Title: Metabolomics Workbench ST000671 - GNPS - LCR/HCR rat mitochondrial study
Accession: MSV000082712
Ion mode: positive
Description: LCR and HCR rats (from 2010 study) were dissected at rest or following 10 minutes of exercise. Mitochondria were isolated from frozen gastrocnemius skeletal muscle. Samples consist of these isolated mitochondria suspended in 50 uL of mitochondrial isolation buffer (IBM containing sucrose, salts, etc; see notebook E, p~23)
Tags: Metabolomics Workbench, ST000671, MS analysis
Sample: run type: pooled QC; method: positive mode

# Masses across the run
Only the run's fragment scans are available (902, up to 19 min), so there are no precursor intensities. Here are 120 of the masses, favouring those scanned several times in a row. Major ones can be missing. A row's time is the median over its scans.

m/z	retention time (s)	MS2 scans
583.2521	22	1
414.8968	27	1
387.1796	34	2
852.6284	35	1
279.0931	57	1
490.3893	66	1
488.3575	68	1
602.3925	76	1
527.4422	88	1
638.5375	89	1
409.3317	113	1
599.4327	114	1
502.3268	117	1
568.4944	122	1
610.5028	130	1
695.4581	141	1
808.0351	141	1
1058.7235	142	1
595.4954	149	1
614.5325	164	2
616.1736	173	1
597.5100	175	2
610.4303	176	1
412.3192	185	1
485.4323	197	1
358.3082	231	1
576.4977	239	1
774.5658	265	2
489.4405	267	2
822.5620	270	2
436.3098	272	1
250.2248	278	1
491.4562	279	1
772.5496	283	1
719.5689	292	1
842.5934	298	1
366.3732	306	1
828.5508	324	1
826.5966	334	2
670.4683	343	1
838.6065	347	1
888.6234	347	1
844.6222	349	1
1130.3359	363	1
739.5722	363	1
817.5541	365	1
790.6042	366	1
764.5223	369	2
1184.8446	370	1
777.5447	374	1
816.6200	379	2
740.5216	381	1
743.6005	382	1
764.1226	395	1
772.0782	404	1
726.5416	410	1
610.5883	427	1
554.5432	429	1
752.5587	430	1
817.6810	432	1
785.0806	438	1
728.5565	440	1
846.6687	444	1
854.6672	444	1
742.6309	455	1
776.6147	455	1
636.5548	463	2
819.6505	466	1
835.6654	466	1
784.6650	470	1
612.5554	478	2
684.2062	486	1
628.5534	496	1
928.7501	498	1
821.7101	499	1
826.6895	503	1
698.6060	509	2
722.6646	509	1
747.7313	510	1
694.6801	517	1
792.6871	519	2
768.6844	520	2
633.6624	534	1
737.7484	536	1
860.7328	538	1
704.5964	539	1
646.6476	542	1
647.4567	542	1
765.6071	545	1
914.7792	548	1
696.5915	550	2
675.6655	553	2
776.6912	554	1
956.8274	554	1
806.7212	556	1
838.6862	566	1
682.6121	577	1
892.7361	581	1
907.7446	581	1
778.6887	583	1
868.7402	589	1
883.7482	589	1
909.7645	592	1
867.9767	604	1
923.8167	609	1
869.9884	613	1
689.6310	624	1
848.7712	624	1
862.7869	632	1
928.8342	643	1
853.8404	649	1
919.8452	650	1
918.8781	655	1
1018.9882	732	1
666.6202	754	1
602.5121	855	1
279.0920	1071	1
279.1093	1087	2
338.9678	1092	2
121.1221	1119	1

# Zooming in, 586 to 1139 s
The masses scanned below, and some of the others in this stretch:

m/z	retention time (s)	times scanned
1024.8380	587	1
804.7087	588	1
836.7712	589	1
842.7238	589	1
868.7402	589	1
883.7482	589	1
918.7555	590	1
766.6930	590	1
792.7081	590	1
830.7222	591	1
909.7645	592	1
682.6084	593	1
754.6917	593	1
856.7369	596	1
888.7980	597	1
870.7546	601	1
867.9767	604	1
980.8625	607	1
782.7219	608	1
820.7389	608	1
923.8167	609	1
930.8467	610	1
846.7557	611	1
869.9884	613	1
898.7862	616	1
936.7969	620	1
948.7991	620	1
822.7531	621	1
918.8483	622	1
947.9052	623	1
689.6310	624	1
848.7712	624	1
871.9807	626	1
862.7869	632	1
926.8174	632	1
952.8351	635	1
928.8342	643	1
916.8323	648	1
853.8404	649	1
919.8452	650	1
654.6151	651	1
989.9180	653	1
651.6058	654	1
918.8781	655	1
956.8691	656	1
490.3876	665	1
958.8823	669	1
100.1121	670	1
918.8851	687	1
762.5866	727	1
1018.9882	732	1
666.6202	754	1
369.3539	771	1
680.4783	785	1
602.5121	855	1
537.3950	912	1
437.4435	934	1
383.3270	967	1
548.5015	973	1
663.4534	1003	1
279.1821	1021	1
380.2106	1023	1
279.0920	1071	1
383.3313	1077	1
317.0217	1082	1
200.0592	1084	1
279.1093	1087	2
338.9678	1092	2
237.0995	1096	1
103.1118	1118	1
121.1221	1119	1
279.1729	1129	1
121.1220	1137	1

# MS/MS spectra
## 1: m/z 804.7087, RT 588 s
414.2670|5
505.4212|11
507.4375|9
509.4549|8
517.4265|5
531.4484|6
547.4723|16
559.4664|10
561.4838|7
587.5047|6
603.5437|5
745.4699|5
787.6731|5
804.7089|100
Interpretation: Composition C50H94NO6+; not identified further.

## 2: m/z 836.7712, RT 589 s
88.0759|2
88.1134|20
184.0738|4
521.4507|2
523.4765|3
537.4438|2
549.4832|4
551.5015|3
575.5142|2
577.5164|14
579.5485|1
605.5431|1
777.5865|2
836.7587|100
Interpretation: Precursor ion composition C52H102NO6+; no structure assigned.
Annotated peaks:
  577.5164 C37H69O4+
  551.5015 C35H67O4+
  523.4765 C33H63O4+
  88.0759 C4H10NO+

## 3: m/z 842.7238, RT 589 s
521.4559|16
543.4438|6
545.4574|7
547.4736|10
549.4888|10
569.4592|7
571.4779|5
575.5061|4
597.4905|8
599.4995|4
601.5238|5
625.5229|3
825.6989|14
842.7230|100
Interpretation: Composition C53H96NO6+; not identified further. Likely class: Glycerolipids.
Annotated peaks:
  842.7230 precursor
  825.6989 C53H93O6+ (loss of NH3)
  625.5229 C41H69O4+
  601.5238 C39H69O4+
  597.4905 C39H65O4+
  575.5061 C37H67O4+
  569.4592 C37H61O4+
  549.4888 C35H65O4+
  547.4736 C35H63O4+
  545.4574 C35H61O4+
  543.4438 C35H59O4+
  521.4559 C33H61O4+

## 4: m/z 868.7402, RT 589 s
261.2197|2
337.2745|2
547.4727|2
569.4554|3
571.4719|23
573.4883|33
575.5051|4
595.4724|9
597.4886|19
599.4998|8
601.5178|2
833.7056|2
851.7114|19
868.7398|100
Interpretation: triacylglycerol; TG 52:6; C55H94O6; [M+NH4]+.
Annotated peaks:
  868.7398 precursor
  851.7114 C55H95O6+ (loss of NH3)
  833.7056 C55H93O5+ (loss of H2O + NH3)
  601.5178 C39H69O4+
  597.4886 C39H65O4+
  595.4724 C39H63O4+
  575.5051 C37H67O4+
  573.4883 C37H65O4+
  571.4719 C37H63O4+
  569.4554 C37H61O4+
  547.4727 C35H63O4+
  337.2745 C21H37O3+

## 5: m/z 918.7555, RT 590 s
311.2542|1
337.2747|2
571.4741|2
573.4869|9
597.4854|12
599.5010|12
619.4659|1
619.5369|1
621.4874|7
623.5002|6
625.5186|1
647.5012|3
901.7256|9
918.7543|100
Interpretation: Lipid: TG 56:9 (C59H96O6, [M+NH4]+). Only the total of carbons and double bonds is known.
Annotated peaks:
  918.7543 precursor
  901.7256 C59H97O6+ (loss of NH3)
  647.5012 C43H67O4+
  625.5186 C41H69O4+
  621.4874 C41H65O4+
  599.5010 C39H67O4+
  597.4854 C39H65O4+
  573.4869 C37H65O4+
  571.4741 C37H63O4+
  337.2747 C21H37O3+

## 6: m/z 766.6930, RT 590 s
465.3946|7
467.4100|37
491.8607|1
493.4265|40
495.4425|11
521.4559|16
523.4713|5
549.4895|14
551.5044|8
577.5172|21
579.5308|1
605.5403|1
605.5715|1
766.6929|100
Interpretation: [M+NH4]+ of TG 44:1, C47H88O6 (rule-based lipid annotation). Only the total of carbons and double bonds is known.
Annotated peaks:
  766.6929 precursor
  577.5172 C37H69O4+ (loss of C10H23NO2)
  551.5044 C35H67O4+
  549.4895 C35H65O4+
  523.4713 C33H63O4+
  521.4559 C33H61O4+
  495.4425 C31H59O4+
  493.4265 C31H57O4+
  467.4100 C29H55O4+
  465.3946 C29H53O4+

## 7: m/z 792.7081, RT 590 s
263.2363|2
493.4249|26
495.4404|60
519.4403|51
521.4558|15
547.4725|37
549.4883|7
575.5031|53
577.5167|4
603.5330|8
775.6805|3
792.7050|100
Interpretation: Lipid: TG 46:2 (C49H90O6, [M+NH4]+). Only the total of carbons and double bonds is known.
Annotated peaks:
  792.7050 precursor
  775.6805 C49H91O6+ (loss of NH3)
  603.5330 C39H71O4+ (loss of C10H23NO2)
  577.5167 C37H69O4+
  575.5031 C37H67O4+
  549.4883 C35H65O4+
  547.4725 C35H63O4+
  521.4558 C33H61O4+
  519.4403 C33H59O4+
  495.4404 C31H59O4+
  493.4249 C31H57O4+

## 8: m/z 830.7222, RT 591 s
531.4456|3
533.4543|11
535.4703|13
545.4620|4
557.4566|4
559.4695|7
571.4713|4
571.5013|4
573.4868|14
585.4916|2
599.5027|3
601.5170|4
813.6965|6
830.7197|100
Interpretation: Lipid: TG 49:4 (C52H92O6, [M+NH4]+).
Annotated peaks:
  830.7197 precursor
  813.6965 C52H93O6+ (loss of NH3)
  601.5170 C39H69O4+
  599.5027 C39H67O4+
  585.4916 C38H65O4+
  573.4868 C37H65O4+
  571.4713 C37H63O4+
  559.4695 C36H63O4+
  557.4566 C36H61O4+
  535.4703 C34H63O4+
  533.4543 C34H61O4+

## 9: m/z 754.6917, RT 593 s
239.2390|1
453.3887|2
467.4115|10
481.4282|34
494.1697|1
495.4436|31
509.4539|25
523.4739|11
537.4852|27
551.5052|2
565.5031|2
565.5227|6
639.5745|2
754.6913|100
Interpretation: Lipid: TG 43:0 (C46H88O6, [M+NH4]+).
Annotated peaks:
  754.6913 precursor
  565.5227 C36H69O4+ (loss of C10H23NO2)
  551.5052 C35H67O4+
  537.4852 C34H65O4+
  523.4739 C33H63O4+
  509.4539 C32H61O4+
  495.4436 C31H59O4+
  481.4282 C30H57O4+
  467.4115 C29H55O4+

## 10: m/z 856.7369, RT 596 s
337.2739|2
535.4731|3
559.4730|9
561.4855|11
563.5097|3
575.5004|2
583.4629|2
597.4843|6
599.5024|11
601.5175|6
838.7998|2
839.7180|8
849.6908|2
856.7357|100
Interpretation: Composition C54H98NO6+; not identified further. Likely class: Glycerolipids.
Annotated peaks:
  856.7357 precursor
  839.7180 C54H95O6+ (loss of NH3)
  601.5175 C39H69O4+
  599.5024 C39H67O4+
  583.4629 C37H61NO4+•
  563.5097 C39H65NO+•
  561.4855 C36H65O4+
  559.4730 C36H63O4+
  535.4731 C34H63O4+
  337.2739 C21H37O3+

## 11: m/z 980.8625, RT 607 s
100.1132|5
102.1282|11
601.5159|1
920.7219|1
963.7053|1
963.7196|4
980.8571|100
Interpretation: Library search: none. No confident formula. Small ions: 102.1282 C6H16N+, 100.1132 C6H14N+.

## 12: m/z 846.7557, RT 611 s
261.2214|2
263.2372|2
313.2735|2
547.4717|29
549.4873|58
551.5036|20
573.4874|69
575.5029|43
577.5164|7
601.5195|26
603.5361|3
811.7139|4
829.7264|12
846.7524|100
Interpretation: Lipid: TG 50:3 (C53H96O6, [M+NH4]+). Only the total of carbons and double bonds is known.
Annotated peaks:
  846.7524 precursor
  829.7264 C53H97O6+ (loss of NH3)
  811.7139 C53H95O5+ (loss of H2O + NH3)
  603.5361 C39H71O4+
  601.5195 C39H69O4+
  577.5164 C37H69O4+
  575.5029 C37H67O4+
  573.4874 C37H65O4+
  551.5036 C35H67O4+
  549.4873 C35H65O4+
  547.4717 C35H63O4+

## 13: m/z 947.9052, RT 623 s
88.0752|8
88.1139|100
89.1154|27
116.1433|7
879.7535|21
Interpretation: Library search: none. No confident formula. Small ions: 116.1433 C7H18N+, 88.0752 C4H10NO+.

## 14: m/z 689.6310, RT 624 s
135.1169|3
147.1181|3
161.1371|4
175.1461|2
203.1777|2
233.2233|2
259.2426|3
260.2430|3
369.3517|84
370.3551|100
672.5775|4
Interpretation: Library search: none. Tentative formulas, best first: C42H81N4O3+ 0.54.

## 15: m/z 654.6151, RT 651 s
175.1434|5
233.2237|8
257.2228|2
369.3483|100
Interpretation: Composition C44H80NO2+; not identified further. A better scan would help confirm this.

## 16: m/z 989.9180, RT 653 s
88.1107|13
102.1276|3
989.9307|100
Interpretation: Tentative composition C62H121N2O6+. This ion alone may not settle the call.

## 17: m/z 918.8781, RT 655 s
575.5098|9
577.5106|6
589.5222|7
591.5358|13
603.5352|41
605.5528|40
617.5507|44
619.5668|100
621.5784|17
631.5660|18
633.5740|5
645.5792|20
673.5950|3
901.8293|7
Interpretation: Tentative composition C59H116NO5+.
Annotated peaks:
  619.5668 C40H75O4+
  605.5528 C39H73O4+
  591.5358 C38H71O4+

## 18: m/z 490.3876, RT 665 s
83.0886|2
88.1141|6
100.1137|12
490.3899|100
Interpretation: Tentative composition C30H52NO4+. A better scan would help confirm this.

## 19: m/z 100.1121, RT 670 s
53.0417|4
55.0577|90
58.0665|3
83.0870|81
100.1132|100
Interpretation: Composition C6H14N+; not identified further.

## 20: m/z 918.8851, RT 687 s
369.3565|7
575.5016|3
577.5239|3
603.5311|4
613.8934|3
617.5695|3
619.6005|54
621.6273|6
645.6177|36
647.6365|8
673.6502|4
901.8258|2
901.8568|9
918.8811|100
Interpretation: Tentative composition C59H116NO5+.
Annotated peaks:
  918.8811 precursor
  901.8568 C59H113O5+ (loss of NH3)
  673.6502 C45H85O3+
  647.6365 C43H83O3+
  645.6177 C43H81O3+
  619.6005 C41H79O3+
  577.5239 C37H69O4+

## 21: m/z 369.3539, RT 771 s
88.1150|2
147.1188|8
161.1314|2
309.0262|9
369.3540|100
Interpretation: Tentative composition C27H45+. May be an in-source fragment.

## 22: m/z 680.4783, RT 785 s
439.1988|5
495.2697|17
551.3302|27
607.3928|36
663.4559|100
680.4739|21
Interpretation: [M+NH4]+ of C42H63O4P, probably Tris(2,4-di-tert-butylphenyl)phosphate, CC(C)(C)c1ccc(OP(=O)(Oc2ccc(C(C)(C)C)cc2C(C)(C)C)Oc2ccc(C(C)(C)C)cc2C(C)(C)C)c(C(C)(C)C)c1. Likely class: Organic phosphoric acids and derivatives.
Chance of each structure for C42H63O4P [M+NH4]+:
  Tris(2,4-di-tert-butylphenyl)phosphate, CC(C)(C)c1ccc(OP(=O)(Oc2ccc(C(C)(C)C)cc2C(C)(C)C)Oc2ccc(C(C)(C)C)cc2C(C)(C)C)c(C(C)(C)C)c1, p=73%
  tris(3,5-ditert-butylphenyl) phosphate, CC(C)(C)c1cc(OP(=O)(Oc2cc(C(C)(C)C)cc(C(C)(C)C)c2)Oc2cc(C(C)(C)C)cc(C(C)(C)C)c2)cc(C(C)(C)C)c1, p=4%
  none of these, p=23%
Annotated peaks:
  680.4739 precursor
  663.4559 C42H64O4P+ (loss of NH3)
  607.3928 C38H56O4P+ (loss of C4H11N)
  551.3302 C34H48O4P+ (loss of C8H19N)
  495.2697 C30H40O4P+ (loss of C12H27N)

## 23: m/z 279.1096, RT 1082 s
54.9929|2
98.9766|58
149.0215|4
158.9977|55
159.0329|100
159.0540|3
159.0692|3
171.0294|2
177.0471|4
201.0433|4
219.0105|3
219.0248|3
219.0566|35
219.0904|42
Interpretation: Likely metal adduct ion.

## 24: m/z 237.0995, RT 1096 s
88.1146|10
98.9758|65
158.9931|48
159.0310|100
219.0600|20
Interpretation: Likely calcium adduct ion: CaC6H19N3O4+.

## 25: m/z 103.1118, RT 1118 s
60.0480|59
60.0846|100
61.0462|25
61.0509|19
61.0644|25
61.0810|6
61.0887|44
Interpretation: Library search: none. No confident formula. Neutral losses: C3H6 to 61.0644. Small ions: 61.0644 C3H9O+.

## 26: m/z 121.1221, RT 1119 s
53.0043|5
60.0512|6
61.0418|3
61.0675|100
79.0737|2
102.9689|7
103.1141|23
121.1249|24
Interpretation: Tentative composition C6H17O2+. Some main peaks are unassigned, so the spectrum may be mixed.

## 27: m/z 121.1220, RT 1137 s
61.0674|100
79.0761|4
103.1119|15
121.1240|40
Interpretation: Tentative composition C6H17O2+. Some main peaks are unassigned, so the spectrum may be mixed.

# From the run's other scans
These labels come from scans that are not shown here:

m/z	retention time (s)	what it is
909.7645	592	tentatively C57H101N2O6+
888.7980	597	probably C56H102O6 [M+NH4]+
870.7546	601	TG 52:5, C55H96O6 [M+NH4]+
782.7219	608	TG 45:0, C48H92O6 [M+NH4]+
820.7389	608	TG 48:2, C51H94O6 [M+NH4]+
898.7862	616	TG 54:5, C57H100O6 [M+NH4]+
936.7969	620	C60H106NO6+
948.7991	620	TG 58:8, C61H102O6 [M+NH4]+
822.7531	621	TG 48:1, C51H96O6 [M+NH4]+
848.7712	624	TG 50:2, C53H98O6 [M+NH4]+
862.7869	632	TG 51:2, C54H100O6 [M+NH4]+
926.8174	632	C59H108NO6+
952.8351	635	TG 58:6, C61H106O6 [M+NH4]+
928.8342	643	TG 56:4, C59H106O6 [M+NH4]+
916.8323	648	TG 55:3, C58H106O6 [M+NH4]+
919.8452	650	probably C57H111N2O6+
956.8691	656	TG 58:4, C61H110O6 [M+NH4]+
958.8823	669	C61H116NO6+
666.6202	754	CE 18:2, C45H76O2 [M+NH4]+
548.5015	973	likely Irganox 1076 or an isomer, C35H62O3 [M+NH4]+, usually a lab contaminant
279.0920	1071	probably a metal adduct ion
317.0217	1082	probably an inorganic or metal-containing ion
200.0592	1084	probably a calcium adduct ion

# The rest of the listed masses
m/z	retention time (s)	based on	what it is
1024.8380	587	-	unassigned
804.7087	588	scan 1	probably C50H94NO6+
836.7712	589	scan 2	C52H102NO6+
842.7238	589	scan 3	C53H96NO6+
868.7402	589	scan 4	TG 52:6, C55H94O6 [M+NH4]+
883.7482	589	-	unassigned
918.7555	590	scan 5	TG 56:9, C59H96O6 [M+NH4]+
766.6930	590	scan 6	TG 44:1, C47H88O6 [M+NH4]+
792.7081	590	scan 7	TG 46:2, C49H90O6 [M+NH4]+
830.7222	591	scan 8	TG 49:4, C52H92O6 [M+NH4]+
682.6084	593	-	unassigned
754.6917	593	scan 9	TG 43:0, C46H88O6 [M+NH4]+
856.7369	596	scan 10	C54H98NO6+
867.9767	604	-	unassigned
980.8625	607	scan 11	unassigned
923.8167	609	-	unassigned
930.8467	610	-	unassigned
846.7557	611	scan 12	TG 50:3, C53H96O6 [M+NH4]+
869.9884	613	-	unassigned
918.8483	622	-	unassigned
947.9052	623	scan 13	unassigned
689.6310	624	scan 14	unassigned
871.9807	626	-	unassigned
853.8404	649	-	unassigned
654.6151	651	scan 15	probably C44H80NO2+
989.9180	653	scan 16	tentatively C62H121N2O6+
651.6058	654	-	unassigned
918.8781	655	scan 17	tentatively C59H116NO5+
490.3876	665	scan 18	tentatively C30H52NO4+
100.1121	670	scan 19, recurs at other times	probably C6H14N+ (perhaps background, or a peak's tail)
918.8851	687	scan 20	tentatively C59H116NO5+
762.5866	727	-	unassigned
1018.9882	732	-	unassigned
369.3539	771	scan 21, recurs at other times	tentatively C27H45+ (perhaps background, or a peak's tail)
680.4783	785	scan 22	likely Tris(2,4-di-tert-butylphenyl)phosphate, C42H63O4P [M+NH4]+, usually a lab contaminant
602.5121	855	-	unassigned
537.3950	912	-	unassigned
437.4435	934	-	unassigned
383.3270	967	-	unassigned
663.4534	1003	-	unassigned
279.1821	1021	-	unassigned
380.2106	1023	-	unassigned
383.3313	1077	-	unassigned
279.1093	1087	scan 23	probably a metal adduct ion
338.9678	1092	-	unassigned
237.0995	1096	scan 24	probably a calcium adduct ion
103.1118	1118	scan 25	unassigned
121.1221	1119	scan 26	tentatively C6H17O2+ (the spectrum may be mixed)
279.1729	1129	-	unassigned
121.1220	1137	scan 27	tentatively C6H17O2+ (the spectrum may be mixed)